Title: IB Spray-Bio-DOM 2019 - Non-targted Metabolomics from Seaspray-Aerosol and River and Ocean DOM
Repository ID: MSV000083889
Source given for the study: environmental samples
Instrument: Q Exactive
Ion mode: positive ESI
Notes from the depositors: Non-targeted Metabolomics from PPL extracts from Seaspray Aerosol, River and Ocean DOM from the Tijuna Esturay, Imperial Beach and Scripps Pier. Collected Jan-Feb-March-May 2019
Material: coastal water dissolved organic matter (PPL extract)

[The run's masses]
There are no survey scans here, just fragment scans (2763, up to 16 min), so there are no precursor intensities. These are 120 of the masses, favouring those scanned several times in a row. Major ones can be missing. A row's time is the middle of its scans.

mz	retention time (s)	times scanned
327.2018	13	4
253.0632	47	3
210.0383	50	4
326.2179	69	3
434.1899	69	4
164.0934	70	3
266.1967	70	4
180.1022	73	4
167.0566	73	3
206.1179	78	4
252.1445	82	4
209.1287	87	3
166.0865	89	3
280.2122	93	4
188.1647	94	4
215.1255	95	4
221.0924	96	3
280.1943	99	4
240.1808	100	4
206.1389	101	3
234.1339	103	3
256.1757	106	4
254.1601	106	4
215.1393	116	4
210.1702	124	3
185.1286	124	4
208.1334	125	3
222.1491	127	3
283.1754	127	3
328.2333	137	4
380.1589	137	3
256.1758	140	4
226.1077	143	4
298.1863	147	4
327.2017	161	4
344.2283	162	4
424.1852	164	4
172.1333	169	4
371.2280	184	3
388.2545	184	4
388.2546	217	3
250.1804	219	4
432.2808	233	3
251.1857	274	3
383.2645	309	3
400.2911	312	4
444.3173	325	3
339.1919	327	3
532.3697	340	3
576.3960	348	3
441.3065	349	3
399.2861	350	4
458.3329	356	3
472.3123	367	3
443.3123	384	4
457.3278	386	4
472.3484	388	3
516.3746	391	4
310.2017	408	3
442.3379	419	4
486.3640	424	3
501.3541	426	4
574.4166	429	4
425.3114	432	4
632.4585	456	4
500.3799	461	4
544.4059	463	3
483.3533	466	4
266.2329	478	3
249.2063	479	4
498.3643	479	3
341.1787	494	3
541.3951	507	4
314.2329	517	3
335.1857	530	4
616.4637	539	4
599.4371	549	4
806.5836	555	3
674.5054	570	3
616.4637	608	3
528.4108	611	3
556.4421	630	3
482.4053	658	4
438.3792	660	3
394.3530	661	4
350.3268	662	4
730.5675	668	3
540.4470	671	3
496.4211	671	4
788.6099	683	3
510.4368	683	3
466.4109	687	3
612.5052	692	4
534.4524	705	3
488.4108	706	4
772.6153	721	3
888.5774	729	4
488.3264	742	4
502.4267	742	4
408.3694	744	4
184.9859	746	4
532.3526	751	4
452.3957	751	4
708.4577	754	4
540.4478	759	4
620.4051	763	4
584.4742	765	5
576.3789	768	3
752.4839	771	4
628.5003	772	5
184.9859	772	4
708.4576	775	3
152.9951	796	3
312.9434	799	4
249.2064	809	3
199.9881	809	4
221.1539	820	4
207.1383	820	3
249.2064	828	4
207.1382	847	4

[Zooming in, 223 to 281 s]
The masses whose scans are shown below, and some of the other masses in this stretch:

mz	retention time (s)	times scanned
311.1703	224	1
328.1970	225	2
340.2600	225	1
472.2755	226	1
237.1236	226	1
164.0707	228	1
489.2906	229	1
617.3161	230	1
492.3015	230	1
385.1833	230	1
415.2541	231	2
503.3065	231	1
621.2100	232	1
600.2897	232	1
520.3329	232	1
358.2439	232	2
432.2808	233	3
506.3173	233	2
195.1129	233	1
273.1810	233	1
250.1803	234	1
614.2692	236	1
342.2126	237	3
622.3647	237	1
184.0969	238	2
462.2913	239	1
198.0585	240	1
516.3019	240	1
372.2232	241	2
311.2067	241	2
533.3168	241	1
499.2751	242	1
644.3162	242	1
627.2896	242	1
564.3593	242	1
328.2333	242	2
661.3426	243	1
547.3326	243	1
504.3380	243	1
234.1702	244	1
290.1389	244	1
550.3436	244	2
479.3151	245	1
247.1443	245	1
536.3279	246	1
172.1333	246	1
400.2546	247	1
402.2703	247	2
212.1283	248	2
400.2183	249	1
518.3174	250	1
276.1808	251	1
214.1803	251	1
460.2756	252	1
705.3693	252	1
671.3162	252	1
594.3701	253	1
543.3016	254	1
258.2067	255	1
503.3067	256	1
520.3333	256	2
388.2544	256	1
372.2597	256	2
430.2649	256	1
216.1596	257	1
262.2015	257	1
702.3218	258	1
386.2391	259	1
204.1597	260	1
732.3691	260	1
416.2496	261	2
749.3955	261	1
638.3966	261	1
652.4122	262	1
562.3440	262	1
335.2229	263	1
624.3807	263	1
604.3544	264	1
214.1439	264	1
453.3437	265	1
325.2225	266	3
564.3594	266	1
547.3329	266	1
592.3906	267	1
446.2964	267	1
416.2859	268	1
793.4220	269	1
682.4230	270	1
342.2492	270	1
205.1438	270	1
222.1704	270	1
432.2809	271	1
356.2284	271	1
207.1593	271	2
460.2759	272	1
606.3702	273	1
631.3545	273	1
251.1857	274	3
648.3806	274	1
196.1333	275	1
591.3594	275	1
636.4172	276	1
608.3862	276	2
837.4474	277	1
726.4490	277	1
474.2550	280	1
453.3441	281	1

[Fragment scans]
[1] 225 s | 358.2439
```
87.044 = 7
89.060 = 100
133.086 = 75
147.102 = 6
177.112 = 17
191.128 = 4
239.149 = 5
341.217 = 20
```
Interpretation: C15H36NO8+; most likely C15H32O8 as [M+NH4]+. No structure assigned. Confidence 1.00. Likely class: Organooxygen compounds.
Annotated peaks:
- m/z 87.044 C4H7O2+
- m/z 89.060 C4H9O2+
- m/z 147.102 C7H15O3+
- m/z 177.112 C8H17O4+
- m/z 191.128 C9H19O4+
- m/z 239.149 C10H23O6+ (C5H13NO2 lost)
- m/z 341.217 C15H33O8+ (NH3 lost)

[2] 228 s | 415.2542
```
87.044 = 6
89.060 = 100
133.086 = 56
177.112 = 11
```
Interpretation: Formula C18H38O10, ion [M+H]+. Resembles Nonaethylene glycol (OCCOCCOCCOCCOCCOCCOCCOCCOCCO) but not peak for peak; possibly an isomer.
Annotated peaks:
- m/z 87.044 C4H7O2+
- m/z 89.060 C4H9O2+
- m/z 177.112 C8H17O4+

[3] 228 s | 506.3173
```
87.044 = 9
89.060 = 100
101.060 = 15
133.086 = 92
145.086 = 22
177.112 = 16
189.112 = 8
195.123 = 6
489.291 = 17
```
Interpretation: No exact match. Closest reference: undecaethylene glycol, OCCOCCOCCOCCOCCOCCOCCOCCOCCOCCOCCO ([M+NH4]+ 520.3328), shifted by -14.0157 (-CH2). Likely C21H44O12, observed as [M+NH4]+. The scaffold is a hypothesis.
Annotated peaks:
- m/z 87.044 C4H7O2+
- m/z 89.060 C4H9O2+
- m/z 177.112 C8H17O4+
- m/z 489.291 C21H45O12+ (NH3 lost)

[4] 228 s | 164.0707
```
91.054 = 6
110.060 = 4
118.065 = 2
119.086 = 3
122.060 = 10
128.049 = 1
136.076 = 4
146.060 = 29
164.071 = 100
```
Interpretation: C9H10NO2+; most likely C9H9NO2 as [M+H]+. No structure assigned. Confidence 0.94.
Structure candidates for C9H9NO2 [M+H]+, most likely first:
- O=C1CCc2cc(O)ccc2N1 0.30
- 5-hydroxy-3,4-dihydro-2(1h)-quinolinone, O=C1CCc2c(O)cccc2N1 0.17
- 7-Hydroxy-3,4-dihydrocarbostyril, O=C1CCc2ccc(O)cc2N1 0.17
- O=C1CCc2cccc(O)c2N1 0.04
- something else 0.32
Annotated peaks:
- m/z 91.054 C7H7+ (C2H3NO2 lost)
- m/z 110.060 C6H8NO+ (C3H2O lost)
- m/z 118.065 C8H8N+ (CH2O2 lost)
- m/z 122.060 C7H8NO+ (C2H2O lost)
- m/z 128.049 C9H6N+ (2 H2O lost)
- m/z 136.076 C8H10NO+ (CO lost)
- m/z 146.060 C9H8NO+ (H2O lost)
- m/z 164.071 C9H10NO2+ (precursor)

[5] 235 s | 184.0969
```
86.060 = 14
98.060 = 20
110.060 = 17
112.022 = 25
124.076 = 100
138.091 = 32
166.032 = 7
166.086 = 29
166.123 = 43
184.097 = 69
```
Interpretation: The ion is C9H14NO3+. Confidence 1.00.
Annotated peaks:
- m/z 86.060 C4H8NO+ (C5H6O2 lost)
- m/z 98.060 C5H8NO+ (C4H6O2 lost)
- m/z 110.060 C6H8NO+ (C3H6O2 lost)
- m/z 124.076 C7H10NO+ (C2H4O2 lost)
- m/z 138.091 C8H12NO+ (CH2O2 lost)
- m/z 166.086 C9H12NO2+ (H2O lost)
- m/z 184.097 C9H14NO3+ (precursor)

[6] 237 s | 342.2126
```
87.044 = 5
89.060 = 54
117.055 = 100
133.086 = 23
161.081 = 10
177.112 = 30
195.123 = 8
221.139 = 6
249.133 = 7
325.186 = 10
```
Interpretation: C14H32NO8+; most likely C14H28O8 as [M+NH4]+. No structure assigned. Confidence 0.94.
Annotated peaks:
- m/z 87.044 C4H7O2+
- m/z 89.060 C4H9O2+
- m/z 117.055 C5H9O3+
- m/z 161.081 C7H13O4+
- m/z 177.112 C8H17O4+ (C6H15NO4 lost)
- m/z 195.123 C8H19O5+ (C6H13NO3 lost)
- m/z 221.139 C10H21O5+ (C4H11NO3 lost)
- m/z 249.133 C11H21O6+
- m/z 325.186 C14H29O8+ (NH3 lost)

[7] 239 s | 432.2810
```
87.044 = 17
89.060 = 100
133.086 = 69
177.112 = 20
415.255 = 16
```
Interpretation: Appears at about the same time as scan 2, and the two masses fit one molecule, C18H38O10, as [M+H]+ there and [M+NH4]+ here. [M+NH4]+ of C18H38O10, probably Nonaethylene glycol, OCCOCCOCCOCCOCCOCCOCCOCCOCCO. Confidence 0.72. Likely class: Organooxygen compounds.
Structure candidates for C18H38O10 [M+NH4]+, most likely first:
- Nonaethylene glycol, OCCOCCOCCOCCOCCOCCOCCOCCOCCO 0.72
- something else 0.28
Annotated peaks:
- m/z 87.044 C4H7O2+
- m/z 89.060 C4H9O2+ from *CCOCCO
- m/z 177.112 C8H17O4+ from *CCOCCOCCOCCO
- m/z 415.255 C18H39O10+ (NH3 lost)

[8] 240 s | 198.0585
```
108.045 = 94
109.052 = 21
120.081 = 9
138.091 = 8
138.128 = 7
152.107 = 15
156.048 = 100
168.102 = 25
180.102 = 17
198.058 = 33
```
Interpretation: The ion is C9H12NO2S+. Confidence 1.00.
Annotated peaks:
- m/z 108.045 C6H6NO+ (C3H6OS lost)
- m/z 109.052 C6H7NO+•
- m/z 120.081 C8H10N+ (CH2O2S lost)
- m/z 138.091 C8H12NO+ (COS lost)
- m/z 156.048 C7H10NOS+ (C2H2O lost)
- m/z 198.058 C9H12NO2S+ (precursor)

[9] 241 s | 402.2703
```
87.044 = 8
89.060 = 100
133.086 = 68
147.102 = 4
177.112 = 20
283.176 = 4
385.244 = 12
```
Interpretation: C17H40NO9+; most likely C17H36O9 as [M+NH4]+. No structure assigned. Confidence 0.98.
Structure candidates for C17H36O9 [M+NH4]+, most likely first:
- COCCOCCOCCOCCOCCOCCOCCOCCO 0.23
- OCCOCCOCCOCCCOCCOCCOCCOCCO (in silico) 0.06
- OCCOCCOCCCOCCOCCOCCOCCOCCO (in silico) 0.03
- something else 0.68
Annotated peaks:
- m/z 87.044 C4H7O2+
- m/z 89.060 C4H9O2+
- m/z 147.102 C7H15O3+
- m/z 177.112 C8H17O4+
- m/z 283.176 C12H27O7+ (C5H13NO2 lost)
- m/z 385.244 C17H37O9+ (NH3 lost)

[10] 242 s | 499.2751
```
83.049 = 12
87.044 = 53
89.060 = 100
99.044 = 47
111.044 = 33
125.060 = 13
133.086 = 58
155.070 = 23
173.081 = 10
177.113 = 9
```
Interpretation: C22H43O12+; most likely C22H42O12 as [M+H]+. No structure assigned. Confidence 0.92.
Structure candidates for C22H42O12 [M+H]+, most likely first:
- OCCOCCOCCOCCOC1COC2C(OCCOCCOCCOCCO)COC12 0.43
- O=C(CCCCC(=O)OCCOCCOCCOCCO)OCCOCCOCCOCCO 0.11
- something else 0.46
Annotated peaks:
- m/z 83.049 C5H7O+
- m/z 87.044 C4H7O2+
- m/z 89.060 C4H9O2+
- m/z 99.044 C5H7O2+
- m/z 111.044 C6H7O2+
- m/z 125.060 C7H9O2+
- m/z 155.070 C8H11O3+
- m/z 173.081 C8H13O4+
- m/z 177.113 C8H17O4+

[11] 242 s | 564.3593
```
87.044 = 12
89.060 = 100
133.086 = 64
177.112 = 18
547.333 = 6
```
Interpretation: [M+NH4]+, C24H50O13, OCCOCCOCCOCCOCCOCCOCCOCCOCCOCCOCCOCCO, dodecaethylene glycol [level 2].
Annotated peaks:
- m/z 87.044 C4H7O2+
- m/z 89.060 C4H9O2+ from *CCOCCO
- m/z 177.112 C8H17O4+ from *CCOCCOCCOCCO
- m/z 547.333 C24H51O13+ (NH3 lost)

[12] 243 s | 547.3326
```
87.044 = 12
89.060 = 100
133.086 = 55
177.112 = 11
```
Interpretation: Appears at about the same time as scan 11, and the two masses fit one molecule, C24H50O13, as [M+NH4]+ there and [M+H]+ here. That would make the ion C24H51O13+.
Annotated peaks:
- m/z 87.044 C4H7O2+
- m/z 89.060 C4H9O2+
- m/z 177.112 C8H17O4+

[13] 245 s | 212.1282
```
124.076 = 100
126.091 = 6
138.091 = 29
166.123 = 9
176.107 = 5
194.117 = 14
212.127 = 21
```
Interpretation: The ion is C11H18NO3+. Confidence 1.00.
Annotated peaks:
- m/z 124.076 C7H10NO+ (C4H8O2 lost)
- m/z 126.091 C7H12NO+ (C4H6O2 lost)
- m/z 138.091 C8H12NO+ (C3H6O2 lost)
- m/z 166.123 C10H16NO+ (CH2O2 lost)
- m/z 176.107 C11H14NO+ (2 H2O lost)
- m/z 194.117 C11H16NO2+ (H2O lost)
- m/z 212.127 C11H18NO3+ (precursor)

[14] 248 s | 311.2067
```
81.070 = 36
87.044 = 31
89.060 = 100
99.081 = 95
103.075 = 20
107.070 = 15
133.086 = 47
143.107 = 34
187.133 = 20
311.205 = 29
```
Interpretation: The ion is C14H31O7+. Confidence 1.00.
Annotated peaks:
- m/z 81.070 C6H9+
- m/z 87.044 C4H7O2+
- m/z 89.060 C4H9O2+
- m/z 99.081 C6H11O+
- m/z 103.075 C5H11O2+
- m/z 107.070 C4H11O3+
- m/z 143.107 C8H15O2+
- m/z 311.205 C14H31O7+ (precursor)

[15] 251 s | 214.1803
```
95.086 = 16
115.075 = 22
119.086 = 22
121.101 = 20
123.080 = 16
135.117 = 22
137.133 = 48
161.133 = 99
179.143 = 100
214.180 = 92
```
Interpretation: The ion is C12H24NO2+. Confidence 1.00.
Annotated peaks:
- m/z 95.086 C7H11+ (C5H13NO2 lost)
- m/z 115.075 C6H11O2+ (C6H13N lost)
- m/z 119.086 C9H11+
- m/z 121.101 C9H13+
- m/z 135.117 C10H15+
- m/z 137.133 C10H17+ (C2H7NO2 lost)
- m/z 161.133 C12H17+ (2 H2O + NH3 lost)
- m/z 179.143 C12H19O+ (H2O + NH3 lost)
- m/z 214.180 C12H24NO2+ (precursor)

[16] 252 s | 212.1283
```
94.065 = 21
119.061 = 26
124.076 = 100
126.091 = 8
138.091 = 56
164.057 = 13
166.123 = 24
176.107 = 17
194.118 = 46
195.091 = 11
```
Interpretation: The ion is C11H18NO3+. Confidence 0.99.
Annotated peaks:
- m/z 94.065 C6H8N+ (C5H10O3 lost)
- m/z 124.076 C7H10NO+ (C4H8O2 lost)
- m/z 126.091 C7H12NO+ (C4H6O2 lost)
- m/z 138.091 C8H12NO+ (C3H6O2 lost)
- m/z 166.123 C10H16NO+ (CH2O2 lost)
- m/z 176.107 C11H14NO+ (2 H2O lost)
- m/z 194.118 C11H16NO2+ (H2O lost)

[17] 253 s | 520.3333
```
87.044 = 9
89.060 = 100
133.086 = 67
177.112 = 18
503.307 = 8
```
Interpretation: Putatively undecaethylene glycol (C22H46O12, [M+NH4]+): OCCOCCOCCOCCOCCOCCOCCOCCOCCOCCOCCO.
Annotated peaks:
- m/z 87.044 C4H7O2+
- m/z 89.060 C4H9O2+ from *CCOCCO
- m/z 177.112 C8H17O4+ from *CCOCCOCCOCCO
- m/z 503.307 C22H47O12+ (NH3 lost)

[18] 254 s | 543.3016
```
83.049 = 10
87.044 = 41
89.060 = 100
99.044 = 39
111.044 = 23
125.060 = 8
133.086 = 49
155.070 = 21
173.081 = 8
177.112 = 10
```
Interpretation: The ion is C24H47O13+. Confidence 0.97.
Annotated peaks:
- m/z 83.049 C5H7O+
- m/z 87.044 C4H7O2+
- m/z 89.060 C4H9O2+
- m/z 99.044 C5H7O2+
- m/z 111.044 C6H7O2+
- m/z 125.060 C7H9O2+
- m/z 155.070 C8H11O3+
- m/z 173.081 C8H13O4+
- m/z 177.112 C8H17O4+

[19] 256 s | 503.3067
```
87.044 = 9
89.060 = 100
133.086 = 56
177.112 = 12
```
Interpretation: Elutes with scan 17, and together they fit one molecule, C22H46O12, as [M+NH4]+ there and [M+H]+ here. undecaethylene glycol, C22H46O12, [M+H]+, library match (level 2). SMILES OCCOCCOCCOCCOCCOCCOCCOCCOCCOCCOCCO.
Annotated peaks:
- m/z 87.044 C4H7O2+
- m/z 89.060 C4H9O2+ from *CCOCCO
- m/z 177.112 C8H17O4+ from *CCOCCOCCOCCO

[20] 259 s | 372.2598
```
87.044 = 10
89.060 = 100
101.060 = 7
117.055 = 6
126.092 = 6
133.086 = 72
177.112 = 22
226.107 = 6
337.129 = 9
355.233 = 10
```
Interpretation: C16H38NO8+; most likely C16H34O8 as [M+NH4]+. No structure assigned. Confidence 0.93.
Structure candidates for C16H34O8 [M+NH4]+, most likely first:
- CC(CO)OCC(C)OCCOCCOCCOCCOCCO (in silico) 0.10
- CC(O)COC(C)COCCOCCOCCOCCOCCO (in silico) 0.06
- something else 0.84
Annotated peaks:
- m/z 87.044 C4H7O2+
- m/z 89.060 C4H9O2+
- m/z 101.060 C5H9O2+
- m/z 117.055 C5H9O3+
- m/z 177.112 C8H17O4+
- m/z 355.233 C16H35O8+ (NH3 lost)

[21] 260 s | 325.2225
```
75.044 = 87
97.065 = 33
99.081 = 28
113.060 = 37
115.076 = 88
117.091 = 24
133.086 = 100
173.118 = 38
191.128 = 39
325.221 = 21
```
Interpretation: C15H33O7+; most likely C15H32O7 as [M+H]+. No structure assigned. Confidence 0.96.
Structure candidates for C15H32O7 [M+H]+, most likely first:
- CC(O)COCC(COCC(C)OCC(C)O)OCC(C)O 0.12
- CC(O)COC(C)COCC(O)COC(C)COC(C)CO 0.05
- something else 0.83
Annotated peaks:
- m/z 75.044 C3H7O2+
- m/z 97.065 C6H9O+
- m/z 99.081 C6H11O+
- m/z 113.060 C6H9O2+
- m/z 115.076 C6H11O2+
- m/z 117.091 C6H13O2+
- m/z 173.118 C9H17O3+
- m/z 191.128 C9H19O4+ (C6H14O3 lost)
- m/z 325.221 C15H33O7+ (precursor)

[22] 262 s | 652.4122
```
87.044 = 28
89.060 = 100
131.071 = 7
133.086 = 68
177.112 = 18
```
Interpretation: Level 3: C28H58O15 | [M+NH4]+ | HO-PEG14-OH or isomer | OCCOCCOCCOCCOCCOCCOCCOCCOCCOCCOCCOCCOCCOCCO.
Annotated peaks:
- m/z 87.044 C4H7O2+
- m/z 89.060 C4H9O2+
- m/z 131.071 C6H11O3+
- m/z 177.112 C8H17O4+

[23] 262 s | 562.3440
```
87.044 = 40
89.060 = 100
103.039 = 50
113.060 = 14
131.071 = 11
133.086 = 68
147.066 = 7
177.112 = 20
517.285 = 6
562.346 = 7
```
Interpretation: C24H52NO13+; most likely C24H48O13 as [M+NH4]+. No structure assigned. Confidence 0.98.
Structure candidates for C24H48O13 [M+NH4]+, most likely first:
- CCOC(=O)COCCOCCOCCOCCOCCOCCOCCOCCOCCOCCO (in silico) 0.19
- COC(=O)CCOCCOCCOCCOCCOCCOCCOCCOCCOCCOCCO 0.03
- something else 0.78
Annotated peaks:
- m/z 87.044 C4H7O2+
- m/z 89.060 C4H9O2+
- m/z 103.039 C4H7O3+
- m/z 113.060 C6H9O2+
- m/z 131.071 C6H11O3+
- m/z 147.066 C6H11O4+
- m/z 177.112 C8H17O4+
- m/z 517.285 C22H45O13+ (C2H7N lost)
- m/z 562.346 C24H52NO13+ (precursor)

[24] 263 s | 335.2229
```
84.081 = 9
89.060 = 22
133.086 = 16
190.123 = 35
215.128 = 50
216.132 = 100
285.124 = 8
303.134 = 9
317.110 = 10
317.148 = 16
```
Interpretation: Best ion formula, uncertain: C20H31O4+. This scan alone may not settle the call.

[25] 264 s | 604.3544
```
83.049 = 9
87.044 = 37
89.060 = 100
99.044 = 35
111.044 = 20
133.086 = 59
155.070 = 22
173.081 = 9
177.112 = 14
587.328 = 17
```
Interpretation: C26H54NO14+; most likely C26H50O14 as [M+NH4]+. No structure assigned. Confidence 0.97.
Annotated peaks:
- m/z 83.049 C5H7O+
- m/z 87.044 C4H7O2+
- m/z 89.060 C4H9O2+
- m/z 99.044 C5H7O2+
- m/z 111.044 C6H7O2+
- m/z 155.070 C8H11O3+
- m/z 173.081 C8H13O4+
- m/z 177.112 C8H17O4+
- m/z 587.328 C26H51O14+ (NH3 lost)

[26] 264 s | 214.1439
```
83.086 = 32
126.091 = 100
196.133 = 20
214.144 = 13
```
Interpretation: The ion is C11H20NO3+. Confidence 1.00.
Annotated peaks:
- m/z 83.086 C6H11+ (C5H9NO3 lost)
- m/z 126.091 C7H12NO+ (C4H8O2 lost)
- m/z 196.133 C11H18NO2+ (H2O lost)
- m/z 214.144 C11H20NO3+ (precursor)

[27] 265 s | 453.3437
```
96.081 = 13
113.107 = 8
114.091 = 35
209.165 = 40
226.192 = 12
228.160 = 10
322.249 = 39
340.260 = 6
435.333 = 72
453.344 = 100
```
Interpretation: The ion is C24H45N4O4+. Confidence 0.99. Likely class: Lactams.
Annotated peaks:
- m/z 96.081 C6H10N+
- m/z 113.107 C6H13N2+
- m/z 114.091 C6H12NO+
- m/z 209.165 C12H21N2O+
- m/z 226.192 C12H24N3O+
- m/z 228.160 C12H22NO3+
- m/z 322.249 C18H32N3O2+ (C6H13NO2 lost)
- m/z 340.260 C18H34N3O3+ (C6H11NO lost)
- m/z 435.333 C24H43N4O3+ (H2O lost)
- m/z 453.344 C24H45N4O4+ (precursor)

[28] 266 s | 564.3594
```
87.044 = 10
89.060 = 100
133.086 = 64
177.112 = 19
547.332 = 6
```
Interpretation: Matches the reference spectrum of dodecaethylene glycol. Formula C24H50O13, ion [M+NH4]+, structure OCCOCCOCCOCCOCCOCCOCCOCCOCCOCCOCCOCCO.
Annotated peaks:
- m/z 87.044 C4H7O2+
- m/z 89.060 C4H9O2+ from *CCOCCO
- m/z 177.112 C8H17O4+ from *CCOCCOCCOCCO
- m/z 547.332 C24H51O13+ (NH3 lost)

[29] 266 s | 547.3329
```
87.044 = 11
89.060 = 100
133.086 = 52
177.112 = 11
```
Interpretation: Appears at about the same time as scan 28, and together they fit one molecule, C24H50O13, as [M+NH4]+ there and [M+H]+ here. [M+H]+ of C24H50O13, probably dodecaethylene glycol, OCCOCCOCCOCCOCCOCCOCCOCCOCCOCCOCCOCCO. Confidence 0.84.
Structure candidates for C24H50O13 [M+H]+, most likely first:
- dodecaethylene glycol, OCCOCCOCCOCCOCCOCCOCCOCCOCCOCCOCCOCCO 0.84
- something else 0.16
Annotated peaks:
- m/z 87.044 C4H7O2+
- m/z 89.060 C4H9O2+ from *CCOCCO
- m/z 177.112 C8H17O4+ from *CCOCCOCCOCCO

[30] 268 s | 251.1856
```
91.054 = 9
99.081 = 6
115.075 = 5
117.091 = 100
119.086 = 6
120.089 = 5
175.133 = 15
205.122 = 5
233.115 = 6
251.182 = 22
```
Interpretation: C12H27O5+; most likely C12H26O5 as [M+H]+. No structure assigned. Confidence 0.97.
Annotated peaks:
- m/z 91.054 C7H7+
- m/z 99.081 C6H11O+
- m/z 115.075 C6H11O2+
- m/z 117.091 C6H13O2+ (C6H14O3 lost)
- m/z 119.086 C9H11+
- m/z 175.133 C9H19O3+ (C3H8O2 lost)

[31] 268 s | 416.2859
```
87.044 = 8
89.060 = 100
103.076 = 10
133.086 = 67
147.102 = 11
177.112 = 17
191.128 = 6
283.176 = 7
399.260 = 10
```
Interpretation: C18H42NO9+; most likely C18H38O9 as [M+NH4]+. No structure assigned. Confidence 0.98.
Structure candidates for C18H38O9 [M+NH4]+, most likely first:
- CC(O)COC(C)COCCOCCOCCOCCOCCOCCO (in silico) 0.13
- COCCOCCOCCOCCOCCOCCOCCOCCCO 0.05
- COCCOCCOCCOCCOCCOCCOCCOCCOC 0.05
- CC(CO)OCC(C)OCCOCCOCCOCCOCCOCCO (in silico) 0.03
- something else 0.74
Annotated peaks:
- m/z 87.044 C4H7O2+
- m/z 89.060 C4H9O2+
- m/z 103.076 C5H11O2+
- m/z 147.102 C7H15O3+
- m/z 177.112 C8H17O4+
- m/z 191.128 C9H19O4+
- m/z 283.176 C12H27O7+ (C6H15NO2 lost)
- m/z 399.260 C18H39O9+ (NH3 lost)

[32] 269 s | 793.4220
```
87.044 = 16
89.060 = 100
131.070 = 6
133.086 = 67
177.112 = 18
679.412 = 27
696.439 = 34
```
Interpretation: Fragments with one fitting formula: 131.070 C6H11O3+, 89.060 C4H9O2+, 87.044 C4H7O2+. Commonly read as 89.060 (polyethylene glycol unit), though other structures fit.

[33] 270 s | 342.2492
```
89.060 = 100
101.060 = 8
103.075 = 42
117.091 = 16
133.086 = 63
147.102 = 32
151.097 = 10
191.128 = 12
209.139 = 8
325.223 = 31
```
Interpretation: Elutes with scan 21, and the two masses fit one molecule, C15H32O7, as [M+H]+ there and [M+NH4]+ here. That would make the ion C15H36NO7+.
Annotated peaks:
- m/z 89.060 C4H9O2+
- m/z 101.060 C5H9O2+
- m/z 103.075 C5H11O2+
- m/z 117.091 C6H13O2+
- m/z 147.102 C7H15O3+
- m/z 151.097 C6H15O4+ (C9H21NO3 lost)
- m/z 209.139 C9H21O5+ (C6H15NO2 lost)
- m/z 325.223 C15H33O7+ (NH3 lost)

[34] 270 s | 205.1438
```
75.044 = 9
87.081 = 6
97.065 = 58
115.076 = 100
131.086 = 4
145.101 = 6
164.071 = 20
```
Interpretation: C10H21O4+; most likely C10H20O4 as [M+H]+. No structure assigned. Confidence 0.96.
Annotated peaks:
- m/z 75.044 C3H7O2+ (C7H14O2 lost)
- m/z 87.081 C5H11O+ (C5H10O3 lost)
- m/z 97.065 C6H9O+
- m/z 115.076 C6H11O2+ (C4H10O2 lost)

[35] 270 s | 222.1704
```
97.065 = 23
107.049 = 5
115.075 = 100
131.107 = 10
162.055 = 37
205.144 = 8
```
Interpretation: Comes out with scan 34, and together they fit one molecule, C10H20O4, as [M+H]+ there and [M+NH4]+ here. The ion is then C10H24NO4+.
Annotated peaks:
- m/z 97.065 C6H9O+
- m/z 107.049 C7H7O+
- m/z 115.075 C6H11O2+
- m/z 131.107 C7H15O2+ (C3H9NO2 lost)
- m/z 205.144 C10H21O4+ (NH3 lost)

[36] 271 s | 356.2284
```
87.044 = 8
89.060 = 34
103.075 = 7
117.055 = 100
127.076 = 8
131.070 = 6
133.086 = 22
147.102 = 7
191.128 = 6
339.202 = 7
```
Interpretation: C15H34NO8+; most likely C15H30O8 as [M+NH4]+. No structure assigned. Confidence 0.97.
Structure candidates for C15H30O8 [M+NH4]+, most likely first:
- CCOCCOCCOCCOCCOCCOCC(=O)OC 0.18
- COCCOCCOCCOCCOCCOCCC(=O)OC 0.09
- CCOC(=O)COCCOCCOCCOCCOCCOC 0.03
- something else 0.70
Annotated peaks:
- m/z 87.044 C4H7O2+
- m/z 89.060 C4H9O2+
- m/z 103.075 C5H11O2+
- m/z 117.055 C5H9O3+
- m/z 127.076 C7H11O2+
- m/z 131.070 C6H11O3+
- m/z 147.102 C7H15O3+
- m/z 191.128 C9H19O4+ (C6H15NO4 lost)
- m/z 339.202 C15H31O8+ (NH3 lost)

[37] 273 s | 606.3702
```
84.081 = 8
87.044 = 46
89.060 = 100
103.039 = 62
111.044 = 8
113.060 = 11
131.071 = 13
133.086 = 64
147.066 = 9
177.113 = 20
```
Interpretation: C26H56NO14+; most likely C26H52O14 as [M+NH4]+. No structure assigned. Confidence 0.97.
Structure candidates for C26H52O14 [M+NH4]+, most likely first:
- CCOC(=O)COCCOCCOCCOCCOCCOCCOCCOCCOCCOCCOCCO (in silico) 0.11
- COC(=O)CCOCCOCCOCCOCCOCCOCCOCCOCCOCCOCCOCCO 0.06
- something else 0.83
Annotated peaks:
- m/z 87.044 C4H7O2+
- m/z 89.060 C4H9O2+
- m/z 103.039 C4H7O3+
- m/z 111.044 C6H7O2+
- m/z 113.060 C6H9O2+
- m/z 131.071 C6H11O3+
- m/z 147.066 C6H11O4+
- m/z 177.113 C8H17O4+

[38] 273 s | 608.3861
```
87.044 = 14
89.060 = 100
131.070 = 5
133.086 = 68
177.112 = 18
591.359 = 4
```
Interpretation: Tentative: HO-PEG13-OH (C26H54O14, [M+NH4]+), OCCOCCOCCOCCOCCOCCOCCOCCOCCOCCOCCOCCOCCO, or a close isomer.
Annotated peaks:
- m/z 87.044 C4H7O2+
- m/z 89.060 C4H9O2+
- m/z 177.112 C8H17O4+

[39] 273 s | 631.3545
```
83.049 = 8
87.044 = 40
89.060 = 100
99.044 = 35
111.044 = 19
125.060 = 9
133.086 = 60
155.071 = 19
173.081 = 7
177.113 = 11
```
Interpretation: The ion is C28H55O15+. Confidence 0.93.
Annotated peaks:
- m/z 83.049 C5H7O+
- m/z 87.044 C4H7O2+
- m/z 89.060 C4H9O2+
- m/z 99.044 C5H7O2+
- m/z 111.044 C6H7O2+
- m/z 125.060 C7H9O2+
- m/z 155.071 C8H11O3+
- m/z 173.081 C8H13O4+
- m/z 177.113 C8H17O4+

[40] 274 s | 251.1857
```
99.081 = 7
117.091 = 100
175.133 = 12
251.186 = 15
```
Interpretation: C12H27O5+; most likely C12H26O5 as [M+H]+. No structure assigned. Confidence 1.00.
Structure candidates for C12H26O5 [M+H]+, most likely first:
- CC(O)COCC(C)OC(C)COCC(C)O 0.29
- Tetrapropylene glycol, CC(O)COC(C)COC(C)COC(C)CO 0.18
- CC(O)COC(C)COCC(C)OCC(C)O 0.17
- 1-[2-[2-(2-hydroxypropoxy)propoxy]propoxy]propan-2-ol, CC(O)COCC(C)OCC(C)OCC(C)O 0.09
- 3-[3-[3-(3-hydroxypropoxy)propoxy]propoxy]propan-1-ol, OCCCOCCCOCCCOCCCO 0.09
- something else 0.18
Annotated peaks:
- m/z 99.081 C6H11O+
- m/z 117.091 C6H13O2+ (C6H14O3 lost)
- m/z 175.133 C9H19O3+ (C3H8O2 lost)
- m/z 251.186 C12H27O5+ (precursor)

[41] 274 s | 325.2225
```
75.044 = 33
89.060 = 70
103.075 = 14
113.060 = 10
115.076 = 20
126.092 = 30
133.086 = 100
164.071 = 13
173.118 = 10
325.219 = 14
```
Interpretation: C15H33O7+; most likely C15H32O7 as [M+H]+. No structure assigned. Confidence 0.91.
Annotated peaks:
- m/z 75.044 C3H7O2+
- m/z 89.060 C4H9O2+
- m/z 103.075 C5H11O2+
- m/z 113.060 C6H9O2+
- m/z 115.076 C6H11O2+
- m/z 173.118 C9H17O3+
- m/z 325.219 C15H33O7+ (precursor)

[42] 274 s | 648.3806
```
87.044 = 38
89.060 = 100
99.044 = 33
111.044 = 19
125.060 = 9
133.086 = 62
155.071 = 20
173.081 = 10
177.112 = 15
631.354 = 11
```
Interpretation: C28H58NO15+; most likely C28H54O15 as [M+NH4]+. No structure assigned. Confidence 0.97.
Structure candidates for C28H54O15 [M+NH4]+, most likely first:
- OCCOCCOCCOCCOCCOCCOC1COC2C(OCCOCCOCCOCCOCCO)COC12 (in silico) 0.14
- something else 0.86
Annotated peaks:
- m/z 87.044 C4H7O2+
- m/z 89.060 C4H9O2+
- m/z 99.044 C5H7O2+
- m/z 111.044 C6H7O2+
- m/z 125.060 C7H9O2+
- m/z 155.071 C8H11O3+
- m/z 173.081 C8H13O4+
- m/z 177.112 C8H17O4+
- m/z 631.354 C28H55O15+ (NH3 lost)

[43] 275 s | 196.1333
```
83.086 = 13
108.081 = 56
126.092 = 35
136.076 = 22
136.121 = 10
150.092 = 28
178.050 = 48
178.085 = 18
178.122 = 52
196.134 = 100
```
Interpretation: The ion is C11H18NO2+. Confidence 0.99.
Annotated peaks:
- m/z 83.086 C6H11+ (C5H7NO2 lost)
- m/z 108.081 C7H10N+ (C4H8O2 lost)
- m/z 126.092 C7H12NO+ (C4H6O lost)
- m/z 136.076 C8H10NO+ (C3H8O lost)
- m/z 150.092 C9H12NO+ (C2H6O lost)
- m/z 178.122 C11H16NO+ (H2O lost)
- m/z 196.134 C11H18NO2+ (precursor)

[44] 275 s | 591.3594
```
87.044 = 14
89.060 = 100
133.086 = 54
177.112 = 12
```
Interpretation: Comes out with scan 38, and together they fit one molecule, C26H54O14, as [M+NH4]+ there and [M+H]+ here. Level 2: HO-PEG13-OH | C26H54O14 | [M+H]+ | OCCOCCOCCOCCOCCOCCOCCOCCOCCOCCOCCOCCOCCO.
Annotated peaks:
- m/z 87.044 C4H7O2+
- m/z 89.060 C4H9O2+ from *CCOCCO
- m/z 177.112 C8H17O4+ from *CCOCCOCCOCCO

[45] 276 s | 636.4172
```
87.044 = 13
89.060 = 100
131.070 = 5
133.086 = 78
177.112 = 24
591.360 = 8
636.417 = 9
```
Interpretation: C28H62NO14+; most likely C28H58O14 as [M+NH4]+. No structure assigned. Confidence 0.94.
Structure candidates for C28H58O14 [M+NH4]+, most likely first:
- CCOCCOCCOCCOCCOCCOCCOCCOCCOCCOCCOCCOCCOCCO 0.19
- OCCOCCOCCOCCOCCOCCOCCCCOCCOCCOCCOCCOCCOCCO (in silico) 0.13
- something else 0.68
Annotated peaks:
- m/z 87.044 C4H7O2+
- m/z 89.060 C4H9O2+
- m/z 131.070 C6H11O3+
- m/z 177.112 C8H17O4+
- m/z 591.360 C26H55O14+ (C2H7N lost)
- m/z 636.417 C28H62NO14+ (precursor)

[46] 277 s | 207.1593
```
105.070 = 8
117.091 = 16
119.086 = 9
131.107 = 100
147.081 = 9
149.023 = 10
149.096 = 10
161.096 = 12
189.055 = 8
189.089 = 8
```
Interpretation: C10H23O4+; most likely C10H22O4 as [M+H]+. No structure assigned. Confidence 0.98. Likely class: Organooxygen compounds.
Annotated peaks:
- m/z 105.070 C8H9+
- m/z 117.091 C6H13O2+ (C4H10O2 lost)
- m/z 119.086 C9H11+
- m/z 131.107 C7H15O2+ (C3H8O2 lost)

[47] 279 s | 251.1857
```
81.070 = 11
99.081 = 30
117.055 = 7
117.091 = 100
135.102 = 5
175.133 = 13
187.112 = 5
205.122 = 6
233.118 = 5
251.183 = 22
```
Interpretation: C12H27O5+; most likely C12H26O5 as [M+H]+. No structure assigned. Confidence 0.97.
Annotated peaks:
- m/z 81.070 C6H9+
- m/z 99.081 C6H11O+
- m/z 117.055 C5H9O3+
- m/z 117.091 C6H13O2+ (C6H14O3 lost)
- m/z 135.102 C6H15O3+ (C6H12O2 lost)
- m/z 175.133 C9H19O3+ (C3H8O2 lost)
- m/z 251.183 C12H27O5+ (precursor)

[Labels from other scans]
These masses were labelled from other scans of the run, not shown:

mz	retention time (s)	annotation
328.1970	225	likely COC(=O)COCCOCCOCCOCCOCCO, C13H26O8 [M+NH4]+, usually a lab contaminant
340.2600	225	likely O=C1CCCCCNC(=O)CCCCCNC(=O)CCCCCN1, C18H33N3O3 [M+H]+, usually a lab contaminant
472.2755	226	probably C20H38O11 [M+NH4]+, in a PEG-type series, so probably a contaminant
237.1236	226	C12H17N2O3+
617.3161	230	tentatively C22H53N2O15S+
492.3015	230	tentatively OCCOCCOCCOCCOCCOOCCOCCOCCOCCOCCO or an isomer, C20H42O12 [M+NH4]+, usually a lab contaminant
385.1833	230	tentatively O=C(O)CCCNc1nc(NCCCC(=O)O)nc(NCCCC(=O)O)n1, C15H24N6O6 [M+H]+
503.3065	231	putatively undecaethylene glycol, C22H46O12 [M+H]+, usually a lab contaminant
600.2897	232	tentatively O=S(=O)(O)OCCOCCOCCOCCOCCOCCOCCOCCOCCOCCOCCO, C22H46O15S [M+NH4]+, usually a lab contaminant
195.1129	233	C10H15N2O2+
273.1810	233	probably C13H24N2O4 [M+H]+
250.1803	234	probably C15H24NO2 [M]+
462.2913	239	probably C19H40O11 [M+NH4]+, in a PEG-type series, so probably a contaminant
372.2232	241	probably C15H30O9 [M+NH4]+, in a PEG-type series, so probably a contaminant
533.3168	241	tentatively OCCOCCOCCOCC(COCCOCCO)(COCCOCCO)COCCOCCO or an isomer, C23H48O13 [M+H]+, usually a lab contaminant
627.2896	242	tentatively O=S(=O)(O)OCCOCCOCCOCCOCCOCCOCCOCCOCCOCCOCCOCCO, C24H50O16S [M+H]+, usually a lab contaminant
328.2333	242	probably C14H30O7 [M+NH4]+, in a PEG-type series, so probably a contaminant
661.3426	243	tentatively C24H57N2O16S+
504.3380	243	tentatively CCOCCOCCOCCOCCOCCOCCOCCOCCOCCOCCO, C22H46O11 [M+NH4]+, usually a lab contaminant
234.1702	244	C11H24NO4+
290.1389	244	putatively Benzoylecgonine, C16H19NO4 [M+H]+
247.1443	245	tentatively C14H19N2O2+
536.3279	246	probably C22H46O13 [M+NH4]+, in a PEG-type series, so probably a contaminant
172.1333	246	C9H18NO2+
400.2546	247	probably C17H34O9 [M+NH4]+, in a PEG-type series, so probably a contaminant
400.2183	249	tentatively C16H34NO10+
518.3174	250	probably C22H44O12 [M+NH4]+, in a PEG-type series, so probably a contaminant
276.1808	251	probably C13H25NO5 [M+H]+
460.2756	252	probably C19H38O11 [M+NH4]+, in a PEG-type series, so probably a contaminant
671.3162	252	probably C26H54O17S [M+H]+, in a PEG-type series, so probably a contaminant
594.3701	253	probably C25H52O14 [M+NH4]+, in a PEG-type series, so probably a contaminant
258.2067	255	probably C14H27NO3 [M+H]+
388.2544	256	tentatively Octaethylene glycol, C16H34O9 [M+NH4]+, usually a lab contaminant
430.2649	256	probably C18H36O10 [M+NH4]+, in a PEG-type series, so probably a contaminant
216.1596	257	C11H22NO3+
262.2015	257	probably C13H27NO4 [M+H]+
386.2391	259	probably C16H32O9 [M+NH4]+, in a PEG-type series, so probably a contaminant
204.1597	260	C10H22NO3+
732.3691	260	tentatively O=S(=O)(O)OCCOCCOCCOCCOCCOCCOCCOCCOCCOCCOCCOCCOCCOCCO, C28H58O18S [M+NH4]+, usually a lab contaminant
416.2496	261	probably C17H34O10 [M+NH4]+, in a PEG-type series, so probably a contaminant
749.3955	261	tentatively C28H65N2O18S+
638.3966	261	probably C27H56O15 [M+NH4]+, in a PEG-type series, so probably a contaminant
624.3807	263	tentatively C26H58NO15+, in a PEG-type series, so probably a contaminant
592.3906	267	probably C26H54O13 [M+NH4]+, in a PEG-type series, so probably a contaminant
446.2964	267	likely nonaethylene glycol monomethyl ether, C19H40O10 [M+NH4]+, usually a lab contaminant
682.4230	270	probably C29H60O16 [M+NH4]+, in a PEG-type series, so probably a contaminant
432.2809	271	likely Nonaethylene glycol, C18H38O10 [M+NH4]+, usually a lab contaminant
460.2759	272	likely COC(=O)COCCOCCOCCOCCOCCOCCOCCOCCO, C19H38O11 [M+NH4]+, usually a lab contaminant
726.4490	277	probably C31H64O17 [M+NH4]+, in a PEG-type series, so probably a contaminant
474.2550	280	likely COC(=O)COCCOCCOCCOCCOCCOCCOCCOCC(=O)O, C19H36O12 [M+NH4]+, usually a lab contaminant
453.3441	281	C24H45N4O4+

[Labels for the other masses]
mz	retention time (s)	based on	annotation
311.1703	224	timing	probably [M+H]+ of the molecule that gives 328.1970 (likely COC(=O)COCCOCCOCCOCCOCCO), usually a lab contaminant
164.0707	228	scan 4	probably C9H9NO2 [M+H]+
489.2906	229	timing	probably [M+H]+ of the molecule that gives 506.3173 (C21H44O12), in a PEG-type series, so probably a contaminant
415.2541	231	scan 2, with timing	probably [M+H]+ of the molecule that gives 432.2808 (likely Nonaethylene glycol), usually a lab contaminant
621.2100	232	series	likely an ethoxylated polymer, one of a series 44.026 Da apart in neutral mass
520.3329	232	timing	probably [M+NH4]+ of the molecule that gives 503.3065 (putatively undecaethylene glycol), usually a lab contaminant
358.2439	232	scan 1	probably C15H32O8 [M+NH4]+, in a PEG-type series, so probably a contaminant
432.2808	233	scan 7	likely Nonaethylene glycol, C18H38O10 [M+NH4]+, usually a lab contaminant
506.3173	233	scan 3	probably C21H44O12 [M+NH4]+, in a PEG-type series, so probably a contaminant
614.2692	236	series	likely an ethoxylated polymer, one of a series 44.026 Da apart in neutral mass
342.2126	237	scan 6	probably C14H28O8 [M+NH4]+
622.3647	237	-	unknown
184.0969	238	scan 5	C9H14NO3+
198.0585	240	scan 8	C9H12NO2S+
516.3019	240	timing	probably [M+NH4]+ of the molecule that gives 499.2751 (C22H42O12)
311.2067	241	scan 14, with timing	probably [M+H]+ of the molecule that gives 328.2333 (C14H30O7), in a PEG-type series, so probably a contaminant
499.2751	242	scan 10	probably C22H42O12 [M+H]+
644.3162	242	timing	probably [M+NH4]+ of the molecule that gives 627.2896 (C24H50O16S), usually a lab contaminant
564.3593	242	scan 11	putatively dodecaethylene glycol, C24H50O13 [M+NH4]+, usually a lab contaminant
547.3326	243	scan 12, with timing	probably [M+H]+ of the molecule that gives 564.3593 (putatively dodecaethylene glycol), usually a lab contaminant
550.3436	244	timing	probably [M+NH4]+ of the molecule that gives 533.3168 (tentatively OCCOCCOCCOCC(COCCOCCO)(COCCOCCO)COCCOCCO or an isomer), usually a lab contaminant
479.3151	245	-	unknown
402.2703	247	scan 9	probably C17H36O9 [M+NH4]+, in a PEG-type series, so probably a contaminant
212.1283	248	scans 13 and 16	C11H18NO3+
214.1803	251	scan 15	C12H24NO2+
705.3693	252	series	likely an ethoxylated polymer, one of a series 44.026 Da apart in neutral mass
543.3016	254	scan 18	C24H47O13+
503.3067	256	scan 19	putatively undecaethylene glycol, C22H46O12 [M+H]+, usually a lab contaminant
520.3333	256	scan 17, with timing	probably [M+NH4]+ of the molecule that gives 503.3067 (putatively undecaethylene glycol), usually a lab contaminant
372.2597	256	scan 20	probably C16H34O8 [M+NH4]+, in a PEG-type series, so probably a contaminant
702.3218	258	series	likely an ethoxylated polymer, one of a series 44.026 Da apart in neutral mass
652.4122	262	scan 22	tentatively HO-PEG14-OH or an isomer, C28H58O15 [M+NH4]+, usually a lab contaminant
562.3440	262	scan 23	probably C24H48O13 [M+NH4]+, in a PEG-type series, so probably a contaminant
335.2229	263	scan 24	tentatively C20H31O4+
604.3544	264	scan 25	probably C26H50O14 [M+NH4]+, in a PEG-type series, so probably a contaminant
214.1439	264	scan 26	C11H20NO3+
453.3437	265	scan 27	C24H45N4O4+
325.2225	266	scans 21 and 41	probably C15H32O7 [M+H]+
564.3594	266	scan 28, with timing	probably [M+NH4]+ of the molecule that gives 547.3329 (likely dodecaethylene glycol), usually a lab contaminant
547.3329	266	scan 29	likely dodecaethylene glycol, C24H50O13 [M+H]+, usually a lab contaminant
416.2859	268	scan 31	probably C18H38O9 [M+NH4]+, in a PEG-type series, so probably a contaminant
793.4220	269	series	likely an ethoxylated polymer, one of a series 44.026 Da apart in neutral mass
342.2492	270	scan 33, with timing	probably [M+NH4]+ of the molecule that gives 325.2225 (C15H32O7)
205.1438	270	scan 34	probably C10H20O4 [M+H]+
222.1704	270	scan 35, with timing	probably [M+NH4]+ of the molecule that gives 205.1438 (C10H20O4)
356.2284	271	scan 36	probably C15H30O8 [M+NH4]+, in a PEG-type series, so probably a contaminant
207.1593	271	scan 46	probably C10H22O4 [M+H]+, in a PEG-type series, so probably a contaminant
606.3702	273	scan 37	probably C26H52O14 [M+NH4]+, in a PEG-type series, so probably a contaminant
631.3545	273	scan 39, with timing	probably [M+H]+ of the molecule that gives 648.3806 (C28H54O15), in a PEG-type series, so probably a contaminant
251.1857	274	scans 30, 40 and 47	probably C12H26O5 [M+H]+, in a PEG-type series, so probably a contaminant
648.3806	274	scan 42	probably C28H54O15 [M+NH4]+, in a PEG-type series, so probably a contaminant
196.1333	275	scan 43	C11H18NO2+
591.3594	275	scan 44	putatively HO-PEG13-OH, C26H54O14 [M+H]+, usually a lab contaminant
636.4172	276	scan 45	probably C28H58O14 [M+NH4]+, in a PEG-type series, so probably a contaminant
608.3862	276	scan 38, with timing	probably [M+NH4]+ of the molecule that gives 591.3594 (putatively HO-PEG13-OH), usually a lab contaminant
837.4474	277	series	likely an ethoxylated polymer, one of a series 44.026 Da apart in neutral mass

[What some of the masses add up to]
- At 225 s, 2 masses probably come from one molecule, likely COC(=O)COCCOCCOCCOCCOCCO (C13H26O8), usually a lab contaminant: 328.1970 [M+NH4]+ and 311.1703 [M+H]+.
- At 231 s, 2 masses probably come from one molecule, putatively undecaethylene glycol (C22H46O12), usually a lab contaminant: 503.3065 [M+H]+ and 520.3329 [M+NH4]+.
- At 233 s, 2 masses probably come from one molecule, likely Nonaethylene glycol (C18H38O10), usually a lab contaminant: 432.2808 [M+NH4]+ and 415.2541 [M+H]+.
- At 233 s, 2 masses probably come from one molecule, C21H44O12, in a PEG-type series, so probably a contaminant: 506.3173 [M+NH4]+ and 489.2906 [M+H]+.
- At 241 s, 2 masses probably come from one molecule, tentatively OCCOCCOCCOCC(COCCOCCO)(COCCOCCO)COCCOCCO or an isomer (C23H48O13), usually a lab contaminant: 533.3168 [M+H]+ and 550.3436 [M+NH4]+.
- At 242 s, 2 masses probably come from one molecule, C22H42O12: 499.2751 [M+H]+ and 516.3019 [M+NH4]+.
- At 242 s, 2 masses probably come from one molecule, tentatively O=S(=O)(O)OCCOCCOCCOCCOCCOCCOCCOCCOCCOCCOCCOCCO (C24H50O16S), usually a lab contaminant: 627.2896 [M+H]+ and 644.3162 [M+NH4]+.
- At 242 s, 2 masses probably come from one molecule, putatively dodecaethylene glycol (C24H50O13), usually a lab contaminant: 564.3593 [M+NH4]+ and 547.3326 [M+H]+.
- At 242 s, 2 masses probably come from one molecule, C14H30O7, in a PEG-type series, so probably a contaminant: 328.2333 [M+NH4]+ and 311.2067 [M+H]+.
- At 256 s, 2 masses probably come from one molecule, putatively undecaethylene glycol (C22H46O12), usually a lab contaminant: 503.3067 [M+H]+ and 520.3333 [M+NH4]+.
- At 266 s, 2 masses probably come from one molecule, C15H32O7: 325.2225 [M+H]+ and 342.2492 [M+NH4]+.
- At 266 s, 2 masses probably come from one molecule, likely dodecaethylene glycol (C24H50O13), usually a lab contaminant: 547.3329 [M+H]+ and 564.3594 [M+NH4]+.
- At 270 s, 2 masses probably come from one molecule, C10H20O4: 205.1438 [M+H]+ and 222.1704 [M+NH4]+.
- At 274 s, 2 masses probably come from one molecule, C28H54O15, in a PEG-type series, so probably a contaminant: 648.3806 [M+NH4]+ and 631.3545 [M+H]+.
- At 275 s, 2 masses probably come from one molecule, putatively HO-PEG13-OH (C26H54O14), usually a lab contaminant: 591.3594 [M+H]+ and 608.3862 [M+NH4]+.